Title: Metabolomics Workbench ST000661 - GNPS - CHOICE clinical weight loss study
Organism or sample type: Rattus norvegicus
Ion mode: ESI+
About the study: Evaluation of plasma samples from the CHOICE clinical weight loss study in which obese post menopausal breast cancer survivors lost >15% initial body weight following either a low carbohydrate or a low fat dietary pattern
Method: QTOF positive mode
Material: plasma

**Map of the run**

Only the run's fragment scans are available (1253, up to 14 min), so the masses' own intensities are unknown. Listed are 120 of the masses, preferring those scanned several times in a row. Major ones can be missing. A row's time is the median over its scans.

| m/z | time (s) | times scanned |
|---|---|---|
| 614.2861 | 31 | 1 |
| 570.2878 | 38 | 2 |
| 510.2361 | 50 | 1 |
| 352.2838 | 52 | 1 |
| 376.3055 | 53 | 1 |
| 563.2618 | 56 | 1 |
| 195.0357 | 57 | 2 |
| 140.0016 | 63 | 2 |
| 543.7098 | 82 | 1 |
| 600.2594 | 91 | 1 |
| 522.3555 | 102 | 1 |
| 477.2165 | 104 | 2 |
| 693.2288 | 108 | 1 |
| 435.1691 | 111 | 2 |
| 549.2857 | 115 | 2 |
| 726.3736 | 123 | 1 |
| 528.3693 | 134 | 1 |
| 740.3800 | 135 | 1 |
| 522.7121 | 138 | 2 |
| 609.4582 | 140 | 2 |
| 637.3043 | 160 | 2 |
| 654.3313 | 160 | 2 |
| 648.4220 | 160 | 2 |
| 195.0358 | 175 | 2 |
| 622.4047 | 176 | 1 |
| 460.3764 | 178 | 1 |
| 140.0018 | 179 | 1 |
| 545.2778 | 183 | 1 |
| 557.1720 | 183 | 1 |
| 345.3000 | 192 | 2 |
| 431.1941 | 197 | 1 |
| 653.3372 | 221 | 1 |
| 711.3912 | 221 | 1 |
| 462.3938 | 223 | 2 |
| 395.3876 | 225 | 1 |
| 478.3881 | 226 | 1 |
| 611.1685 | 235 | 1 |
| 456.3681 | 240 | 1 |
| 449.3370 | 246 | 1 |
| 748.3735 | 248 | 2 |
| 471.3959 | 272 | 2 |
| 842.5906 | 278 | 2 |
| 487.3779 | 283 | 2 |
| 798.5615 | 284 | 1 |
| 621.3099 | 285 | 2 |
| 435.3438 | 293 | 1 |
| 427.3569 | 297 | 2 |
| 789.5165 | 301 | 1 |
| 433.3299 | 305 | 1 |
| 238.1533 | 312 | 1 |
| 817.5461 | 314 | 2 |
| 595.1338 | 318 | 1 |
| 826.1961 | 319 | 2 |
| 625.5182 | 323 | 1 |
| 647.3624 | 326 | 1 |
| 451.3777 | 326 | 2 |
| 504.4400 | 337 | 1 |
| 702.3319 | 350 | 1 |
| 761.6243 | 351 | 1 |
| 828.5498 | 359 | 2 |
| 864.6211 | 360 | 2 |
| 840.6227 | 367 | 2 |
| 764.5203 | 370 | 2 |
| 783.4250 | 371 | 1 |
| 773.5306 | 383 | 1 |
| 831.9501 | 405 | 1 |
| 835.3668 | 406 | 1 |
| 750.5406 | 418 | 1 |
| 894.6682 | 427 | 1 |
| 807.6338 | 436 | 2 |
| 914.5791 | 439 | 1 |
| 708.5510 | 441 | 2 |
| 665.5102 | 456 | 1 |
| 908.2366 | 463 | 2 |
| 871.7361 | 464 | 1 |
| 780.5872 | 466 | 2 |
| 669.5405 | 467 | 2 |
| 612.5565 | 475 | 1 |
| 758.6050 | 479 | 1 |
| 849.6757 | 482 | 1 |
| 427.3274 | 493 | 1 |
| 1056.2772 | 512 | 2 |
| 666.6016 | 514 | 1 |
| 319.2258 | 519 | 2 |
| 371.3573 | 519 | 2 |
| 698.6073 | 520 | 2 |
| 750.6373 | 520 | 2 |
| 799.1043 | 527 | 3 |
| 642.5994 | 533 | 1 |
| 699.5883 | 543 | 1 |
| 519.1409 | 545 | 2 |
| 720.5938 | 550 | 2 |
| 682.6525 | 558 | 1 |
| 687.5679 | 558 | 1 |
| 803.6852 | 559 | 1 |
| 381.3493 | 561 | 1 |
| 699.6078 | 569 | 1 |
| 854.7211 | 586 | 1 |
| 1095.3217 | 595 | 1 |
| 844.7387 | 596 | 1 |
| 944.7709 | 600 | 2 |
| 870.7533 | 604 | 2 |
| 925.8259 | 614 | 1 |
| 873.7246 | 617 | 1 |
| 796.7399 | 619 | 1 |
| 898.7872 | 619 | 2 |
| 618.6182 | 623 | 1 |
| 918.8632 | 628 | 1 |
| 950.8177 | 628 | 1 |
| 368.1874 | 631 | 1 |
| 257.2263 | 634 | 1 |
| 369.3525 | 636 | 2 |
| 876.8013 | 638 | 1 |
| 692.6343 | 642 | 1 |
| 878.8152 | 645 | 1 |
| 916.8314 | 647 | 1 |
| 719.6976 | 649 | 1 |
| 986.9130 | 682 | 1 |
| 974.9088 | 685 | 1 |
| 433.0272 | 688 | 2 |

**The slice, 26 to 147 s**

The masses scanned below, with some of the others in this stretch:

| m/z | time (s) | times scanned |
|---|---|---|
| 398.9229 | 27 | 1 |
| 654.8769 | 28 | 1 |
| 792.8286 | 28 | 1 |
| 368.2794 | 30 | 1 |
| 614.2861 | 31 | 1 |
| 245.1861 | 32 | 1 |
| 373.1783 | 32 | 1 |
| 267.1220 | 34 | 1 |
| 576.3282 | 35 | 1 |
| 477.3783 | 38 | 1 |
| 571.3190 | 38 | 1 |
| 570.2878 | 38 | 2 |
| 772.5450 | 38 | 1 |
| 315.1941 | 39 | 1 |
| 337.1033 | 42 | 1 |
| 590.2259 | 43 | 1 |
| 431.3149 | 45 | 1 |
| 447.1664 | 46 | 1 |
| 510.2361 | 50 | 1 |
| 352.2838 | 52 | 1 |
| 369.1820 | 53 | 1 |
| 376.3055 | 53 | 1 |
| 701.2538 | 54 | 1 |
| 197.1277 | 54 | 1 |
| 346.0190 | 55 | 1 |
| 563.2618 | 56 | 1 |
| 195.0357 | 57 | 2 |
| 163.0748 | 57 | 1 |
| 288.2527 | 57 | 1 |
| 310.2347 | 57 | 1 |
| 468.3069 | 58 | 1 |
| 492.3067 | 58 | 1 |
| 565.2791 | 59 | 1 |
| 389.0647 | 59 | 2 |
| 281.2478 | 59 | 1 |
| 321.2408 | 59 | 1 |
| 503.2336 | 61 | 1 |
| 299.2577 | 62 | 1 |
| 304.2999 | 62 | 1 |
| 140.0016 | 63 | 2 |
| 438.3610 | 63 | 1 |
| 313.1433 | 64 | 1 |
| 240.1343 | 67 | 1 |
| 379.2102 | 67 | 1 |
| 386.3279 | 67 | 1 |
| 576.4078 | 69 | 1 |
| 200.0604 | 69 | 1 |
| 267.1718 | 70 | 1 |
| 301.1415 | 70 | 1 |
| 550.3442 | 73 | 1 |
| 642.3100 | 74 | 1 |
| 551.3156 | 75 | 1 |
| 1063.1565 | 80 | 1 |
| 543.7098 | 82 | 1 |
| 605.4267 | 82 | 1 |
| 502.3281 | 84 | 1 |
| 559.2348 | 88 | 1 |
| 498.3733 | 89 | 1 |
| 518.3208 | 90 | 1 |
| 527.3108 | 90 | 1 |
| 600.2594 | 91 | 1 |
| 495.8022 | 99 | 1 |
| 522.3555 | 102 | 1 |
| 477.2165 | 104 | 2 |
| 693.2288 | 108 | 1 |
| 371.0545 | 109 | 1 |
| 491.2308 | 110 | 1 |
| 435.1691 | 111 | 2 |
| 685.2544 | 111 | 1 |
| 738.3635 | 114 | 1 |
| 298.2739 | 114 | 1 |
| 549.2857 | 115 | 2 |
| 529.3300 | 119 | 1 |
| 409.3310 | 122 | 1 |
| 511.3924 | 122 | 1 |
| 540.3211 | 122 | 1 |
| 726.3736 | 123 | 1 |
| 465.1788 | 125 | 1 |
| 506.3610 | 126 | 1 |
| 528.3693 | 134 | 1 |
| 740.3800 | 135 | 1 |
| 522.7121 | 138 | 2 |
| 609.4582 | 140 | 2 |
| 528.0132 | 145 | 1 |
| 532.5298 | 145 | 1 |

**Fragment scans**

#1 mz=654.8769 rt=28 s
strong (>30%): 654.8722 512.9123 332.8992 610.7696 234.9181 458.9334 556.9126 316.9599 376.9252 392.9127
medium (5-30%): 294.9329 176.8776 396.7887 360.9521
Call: Reads as inorganic or metal-containing ion.

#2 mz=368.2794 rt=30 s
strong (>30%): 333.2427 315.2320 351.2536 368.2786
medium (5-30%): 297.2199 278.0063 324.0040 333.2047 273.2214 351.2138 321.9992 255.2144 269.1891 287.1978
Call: Composition C21H38NO4+; not identified further. Another ion of the same compound would help confirm this.
Peak formulas, by exact mass: 269.1891 C19H25O+; 273.2214 C19H29O+; 315.2320 C21H31O2+; 333.2427 C21H33O3+; 351.2536 C21H35O4+; 368.2786 C21H38NO4+ precursor

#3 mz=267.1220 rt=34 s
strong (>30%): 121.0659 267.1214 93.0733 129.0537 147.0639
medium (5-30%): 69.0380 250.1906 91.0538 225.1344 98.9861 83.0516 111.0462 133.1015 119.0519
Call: By mass alone: 133.1015 C10H13+, 91.0538 C7H7+. Commonly read as 91.0538 (benzyl or tropylium), though other structures fit.

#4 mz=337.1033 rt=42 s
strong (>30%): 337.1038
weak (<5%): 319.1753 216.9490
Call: Ion formula probably C18H18NaO5+. Another ion of the same compound would help confirm this.

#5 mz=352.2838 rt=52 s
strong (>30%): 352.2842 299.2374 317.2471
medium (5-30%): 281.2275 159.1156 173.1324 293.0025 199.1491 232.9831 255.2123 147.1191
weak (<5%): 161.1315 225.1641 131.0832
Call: Composition C21H38NO3+; not identified further. Likely class: Steroids and steroid derivatives.
Peak formulas, by exact mass: 173.1324 C13H17+; 255.2123 C19H27+; 281.2275 C21H29+; 299.2374 C21H31O+; 317.2471 C21H33O2+; 352.2842 C21H38NO3+ precursor

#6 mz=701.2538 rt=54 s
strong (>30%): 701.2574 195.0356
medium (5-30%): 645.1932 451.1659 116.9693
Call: C30H47N4O9P2S+ fits the precursor's mass; [M+H]+ of C30H46N4O9P2S. Structure not assigned.
Peak formulas, by exact mass: 645.1932 C26H39N4O9P2S+; 701.2574 C30H47N4O9P2S+ precursor

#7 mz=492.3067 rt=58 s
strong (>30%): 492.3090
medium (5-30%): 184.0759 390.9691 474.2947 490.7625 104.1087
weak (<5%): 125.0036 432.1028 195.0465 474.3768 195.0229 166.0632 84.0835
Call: Tentatively the lipid LPC 16:2 (C24H46NO7P, [M+H]+).

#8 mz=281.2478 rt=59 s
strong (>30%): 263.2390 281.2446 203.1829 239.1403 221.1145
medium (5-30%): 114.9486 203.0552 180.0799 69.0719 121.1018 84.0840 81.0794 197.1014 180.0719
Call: Ion formula probably C18H33O2+. This scan alone may not settle the call.

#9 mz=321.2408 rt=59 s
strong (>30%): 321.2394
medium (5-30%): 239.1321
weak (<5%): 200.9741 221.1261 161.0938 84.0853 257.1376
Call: Ion formula probably C18H34NaO3+. Another ion of the same compound would help confirm this.

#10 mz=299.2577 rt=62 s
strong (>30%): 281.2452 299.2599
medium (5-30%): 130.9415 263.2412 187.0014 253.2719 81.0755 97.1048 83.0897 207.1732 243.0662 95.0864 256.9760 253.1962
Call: Composition C18H35O3+; not identified further. This scan alone may not settle the call. Much of the strong signal is not assigned to this ion.

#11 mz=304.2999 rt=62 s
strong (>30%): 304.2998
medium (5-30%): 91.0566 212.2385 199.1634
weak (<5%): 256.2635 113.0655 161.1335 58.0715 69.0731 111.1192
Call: Composition C21H38N+; not identified further.

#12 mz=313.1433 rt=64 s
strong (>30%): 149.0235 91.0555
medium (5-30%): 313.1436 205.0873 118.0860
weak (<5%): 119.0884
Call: [M+H]+ of C19H20O4; probably Benzyl butyl phthalate, CCCCOC(=O)c1ccccc1C(=O)OCc1ccccc1 or a near isomer. Likely class: Benzene and substituted derivatives. This scan alone may not settle the call.
Peak formulas, by exact mass: 149.0235 C8H5O3+; 205.0873 C12H13O3+; 313.1436 C19H21O4+ precursor

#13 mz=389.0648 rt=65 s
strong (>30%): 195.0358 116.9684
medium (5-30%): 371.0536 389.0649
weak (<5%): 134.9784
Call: The ion at 195.0358 would be the monomer if this is a proton-bound dimer. Precursor loses H2O to 371.0536.

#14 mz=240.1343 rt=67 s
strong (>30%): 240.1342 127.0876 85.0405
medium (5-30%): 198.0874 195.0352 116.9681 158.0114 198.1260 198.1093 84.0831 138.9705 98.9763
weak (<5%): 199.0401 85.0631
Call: Ranked ion formulas (unconfirmed): C11H18N3O3+, score 0.42. Precursor loses C3H6 to 198.0874. By mass alone: 127.0876 C6H11N2O+, 85.0405 C3H5N2O+.

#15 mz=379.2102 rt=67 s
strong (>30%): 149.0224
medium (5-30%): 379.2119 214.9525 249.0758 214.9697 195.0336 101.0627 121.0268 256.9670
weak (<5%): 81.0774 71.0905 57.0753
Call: Ion formula probably C21H31O6+. This scan alone may not settle the call.

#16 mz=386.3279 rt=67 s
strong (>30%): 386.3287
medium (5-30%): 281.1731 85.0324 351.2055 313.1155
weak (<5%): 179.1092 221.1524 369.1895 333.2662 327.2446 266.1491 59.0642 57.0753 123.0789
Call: Ion formula probably C22H44NO4+. This scan alone may not settle the call.

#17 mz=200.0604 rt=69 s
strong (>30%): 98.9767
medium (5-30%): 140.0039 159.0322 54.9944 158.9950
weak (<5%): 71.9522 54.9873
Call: Likely calcium adduct ion: CaC7H14NO3+.

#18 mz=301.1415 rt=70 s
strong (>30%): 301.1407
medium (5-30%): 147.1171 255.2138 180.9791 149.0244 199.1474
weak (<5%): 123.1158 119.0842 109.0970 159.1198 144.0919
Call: Tentatively Dibutyl phthalate, CCCCOC(=O)c1ccccc1C(=O)OCCCC or a related isomer (C16H22O4, [M+Na]+).
Peak formulas, by exact mass: 147.1171 C11H15+; 149.0244 C8H5O3+; 199.1474 C15H19+; 301.1407 C16H22NaO4+ precursor
Chance of each structure for C16H22O4 [M+Na]+: Dibutyl phthalate, CCCCOC(=O)c1ccccc1C(=O)OCCCC 0.23; Diisobutyl phthalate, CC(C)COC(=O)c1ccccc1C(=O)OCC(C)C 0.06; Dibutyl terephthalate, CCCCOC(=O)c1ccc(C(=O)OCCCC)cc1 0.04; other 0.67

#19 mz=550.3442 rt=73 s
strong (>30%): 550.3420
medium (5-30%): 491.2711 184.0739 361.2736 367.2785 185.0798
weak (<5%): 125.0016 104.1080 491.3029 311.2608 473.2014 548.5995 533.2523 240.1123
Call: Precursor loses C3H9N to 491.2711. By mass alone: 104.1080 C5H14NO+. Commonly read as 104.1080 (choline), though other structures fit.

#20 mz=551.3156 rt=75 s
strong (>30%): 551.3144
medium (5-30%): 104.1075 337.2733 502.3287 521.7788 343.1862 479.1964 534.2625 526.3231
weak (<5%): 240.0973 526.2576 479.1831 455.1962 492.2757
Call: By mass alone: 104.1075 C5H14NO+. Commonly read as 104.1075 (choline), though other structures fit.

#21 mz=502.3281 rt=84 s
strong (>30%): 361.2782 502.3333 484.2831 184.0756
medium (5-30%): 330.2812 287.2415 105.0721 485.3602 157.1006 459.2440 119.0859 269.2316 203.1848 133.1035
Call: By mass alone: 157.1006 C12H13+, 119.0859 C9H11+.

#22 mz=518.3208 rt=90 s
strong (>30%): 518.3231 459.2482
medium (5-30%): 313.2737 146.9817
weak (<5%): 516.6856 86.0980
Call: Tentatively the lipid LPC 16:0 (C24H50NO7P, [M+Na]+).
Peak formulas, by exact mass: 146.9817 C2H5NaO4P+; 313.2737 C19H37O3+; 459.2482 C21H41NaO7P+; 518.3231 C24H50NNaO7P+ precursor

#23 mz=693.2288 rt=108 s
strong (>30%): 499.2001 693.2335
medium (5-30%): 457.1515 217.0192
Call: Ranked ion formulas (unconfirmed): C35H37N2O13+, score 0.10.

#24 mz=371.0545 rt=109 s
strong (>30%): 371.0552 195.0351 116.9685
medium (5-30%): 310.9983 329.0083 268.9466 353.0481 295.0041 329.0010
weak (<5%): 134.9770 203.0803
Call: Reads as metal adduct ion.

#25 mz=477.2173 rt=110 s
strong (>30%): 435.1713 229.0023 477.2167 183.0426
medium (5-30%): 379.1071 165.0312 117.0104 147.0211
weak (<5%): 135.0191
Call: Ion formula probably C22H39O7P2+.
Peak formulas, by exact mass: 147.0211 C5H8O3P+; 165.0312 C5H10O4P+; 229.0023 C5H11O6P2+; 379.1071 C15H25O7P2+; 435.1713 C19H33O7P2+; 477.2167 C22H39O7P2+ precursor

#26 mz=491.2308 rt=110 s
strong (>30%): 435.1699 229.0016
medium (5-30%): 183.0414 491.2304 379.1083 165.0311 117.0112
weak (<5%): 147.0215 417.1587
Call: Ion formula probably C23H41O7P2+. Likely class: Benzene and substituted derivatives.
Peak formulas, by exact mass: 147.0215 C5H8O3P+; 165.0311 C5H10O4P+; 379.1083 C15H25O7P2+; 417.1587 C19H31O6P2+; 435.1699 C19H33O7P2+; 491.2304 C23H41O7P2+ precursor

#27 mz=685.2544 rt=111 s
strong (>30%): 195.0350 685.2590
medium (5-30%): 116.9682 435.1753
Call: Best formula C36H39F3N2O6S as [M+H]+; not identified further.
Peak formulas, by exact mass: 116.9682 C3FNOS+•; 685.2590 C36H40F3N2O6S+ precursor

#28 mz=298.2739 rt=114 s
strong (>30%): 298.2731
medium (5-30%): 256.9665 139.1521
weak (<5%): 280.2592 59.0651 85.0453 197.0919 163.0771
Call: Ion formula probably C18H36NO2+.

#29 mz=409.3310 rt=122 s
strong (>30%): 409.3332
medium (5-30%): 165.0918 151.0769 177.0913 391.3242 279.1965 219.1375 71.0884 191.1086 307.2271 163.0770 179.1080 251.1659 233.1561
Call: Ion formula probably C25H45O4+. This scan alone may not settle the call.

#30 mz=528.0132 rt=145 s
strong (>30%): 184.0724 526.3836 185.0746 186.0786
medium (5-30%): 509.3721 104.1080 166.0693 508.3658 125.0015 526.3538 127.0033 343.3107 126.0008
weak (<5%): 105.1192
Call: By mass alone: 127.0033 C5H3O4+, 104.1080 C5H14NO+. Commonly read as 104.1080 (choline), though other structures fit.

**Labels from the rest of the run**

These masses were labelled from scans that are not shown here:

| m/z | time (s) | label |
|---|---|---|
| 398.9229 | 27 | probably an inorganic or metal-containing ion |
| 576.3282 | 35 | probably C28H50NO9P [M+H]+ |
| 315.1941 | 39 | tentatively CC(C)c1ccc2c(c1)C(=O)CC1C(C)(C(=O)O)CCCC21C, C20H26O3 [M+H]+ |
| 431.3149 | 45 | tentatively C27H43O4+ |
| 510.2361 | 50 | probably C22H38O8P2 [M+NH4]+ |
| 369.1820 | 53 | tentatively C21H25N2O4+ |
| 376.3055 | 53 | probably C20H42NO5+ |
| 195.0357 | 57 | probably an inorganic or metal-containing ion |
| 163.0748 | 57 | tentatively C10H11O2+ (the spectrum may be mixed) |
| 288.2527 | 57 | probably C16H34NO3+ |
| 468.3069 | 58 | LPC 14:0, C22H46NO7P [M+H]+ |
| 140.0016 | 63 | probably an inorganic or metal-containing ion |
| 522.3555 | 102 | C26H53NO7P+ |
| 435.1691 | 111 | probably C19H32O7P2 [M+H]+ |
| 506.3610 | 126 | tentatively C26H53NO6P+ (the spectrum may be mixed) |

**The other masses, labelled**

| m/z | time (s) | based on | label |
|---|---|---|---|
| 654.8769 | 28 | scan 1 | probably an inorganic or metal-containing ion |
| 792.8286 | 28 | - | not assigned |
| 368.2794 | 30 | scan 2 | probably C21H38NO4+ |
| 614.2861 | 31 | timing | probably [M+K]+ of the molecule that gives 576.3282 (C28H50NO9P) |
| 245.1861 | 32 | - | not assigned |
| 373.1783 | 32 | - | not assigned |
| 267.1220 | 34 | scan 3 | not assigned |
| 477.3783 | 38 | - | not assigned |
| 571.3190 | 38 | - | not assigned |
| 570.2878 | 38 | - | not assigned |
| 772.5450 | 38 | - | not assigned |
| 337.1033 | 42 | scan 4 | tentatively C18H18NaO5+ |
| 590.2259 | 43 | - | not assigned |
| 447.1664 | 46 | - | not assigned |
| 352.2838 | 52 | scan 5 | C21H38NO3+ |
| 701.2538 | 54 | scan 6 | probably C30H46N4O9P2S [M+H]+ |
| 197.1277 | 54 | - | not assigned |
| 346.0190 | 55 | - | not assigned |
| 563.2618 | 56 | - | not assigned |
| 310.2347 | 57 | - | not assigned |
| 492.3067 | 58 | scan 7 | tentatively LPC 16:2, C24H46NO7P [M+H]+ |
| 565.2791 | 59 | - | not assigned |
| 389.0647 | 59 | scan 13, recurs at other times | not assigned (perhaps background, or a peak's tail) |
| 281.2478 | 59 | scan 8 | tentatively C18H33O2+ |
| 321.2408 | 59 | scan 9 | tentatively C18H34NaO3+ |
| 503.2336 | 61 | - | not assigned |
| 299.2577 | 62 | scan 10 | probably C18H35O3+ (the spectrum may be mixed) |
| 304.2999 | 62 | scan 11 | probably C21H38N+ |
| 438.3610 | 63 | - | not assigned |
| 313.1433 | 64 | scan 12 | likely Benzyl butyl phthalate or an isomer, C19H20O4 [M+H]+, usually a lab contaminant |
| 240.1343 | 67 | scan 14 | not assigned |
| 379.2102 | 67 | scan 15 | tentatively C21H31O6+ |
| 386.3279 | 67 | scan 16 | tentatively C22H44NO4+ |
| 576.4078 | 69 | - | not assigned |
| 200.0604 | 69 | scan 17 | probably a calcium adduct ion |
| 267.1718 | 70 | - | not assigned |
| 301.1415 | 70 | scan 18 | tentatively Dibutyl phthalate or an isomer, C16H22O4 [M+Na]+, usually a lab contaminant |
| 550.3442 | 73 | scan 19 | not assigned |
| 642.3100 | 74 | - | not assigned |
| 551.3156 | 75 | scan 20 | not assigned |
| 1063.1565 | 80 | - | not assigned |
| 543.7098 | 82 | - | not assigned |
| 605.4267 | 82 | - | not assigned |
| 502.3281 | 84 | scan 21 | not assigned |
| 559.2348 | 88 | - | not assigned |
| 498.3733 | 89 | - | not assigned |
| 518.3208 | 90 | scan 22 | tentatively LPC 16:0, C24H50NO7P [M+Na]+ |
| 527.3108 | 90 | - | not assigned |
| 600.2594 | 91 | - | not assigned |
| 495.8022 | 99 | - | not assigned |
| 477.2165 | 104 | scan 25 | tentatively C22H39O7P2+ |
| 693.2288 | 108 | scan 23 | not assigned |
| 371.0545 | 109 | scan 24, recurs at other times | probably a metal adduct ion (perhaps background, or a peak's tail) |
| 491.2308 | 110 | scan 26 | tentatively C23H41O7P2+ |
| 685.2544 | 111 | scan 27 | probably C36H39F3N2O6S [M+H]+ |
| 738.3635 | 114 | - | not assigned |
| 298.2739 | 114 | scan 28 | tentatively C18H36NO2+ |
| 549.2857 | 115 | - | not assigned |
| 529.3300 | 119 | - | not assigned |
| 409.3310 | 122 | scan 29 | tentatively C25H45O4+ |
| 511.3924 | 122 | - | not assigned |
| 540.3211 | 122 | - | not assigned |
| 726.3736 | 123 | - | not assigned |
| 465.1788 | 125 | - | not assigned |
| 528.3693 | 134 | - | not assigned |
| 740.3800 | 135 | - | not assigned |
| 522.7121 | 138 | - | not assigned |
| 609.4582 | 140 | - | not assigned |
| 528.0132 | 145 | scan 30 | not assigned |
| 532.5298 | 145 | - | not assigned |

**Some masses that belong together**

- At 35 s, 2 masses probably come from one molecule, C28H50NO9P: 576.3282 [M+H]+ and 614.2861 [M+K]+.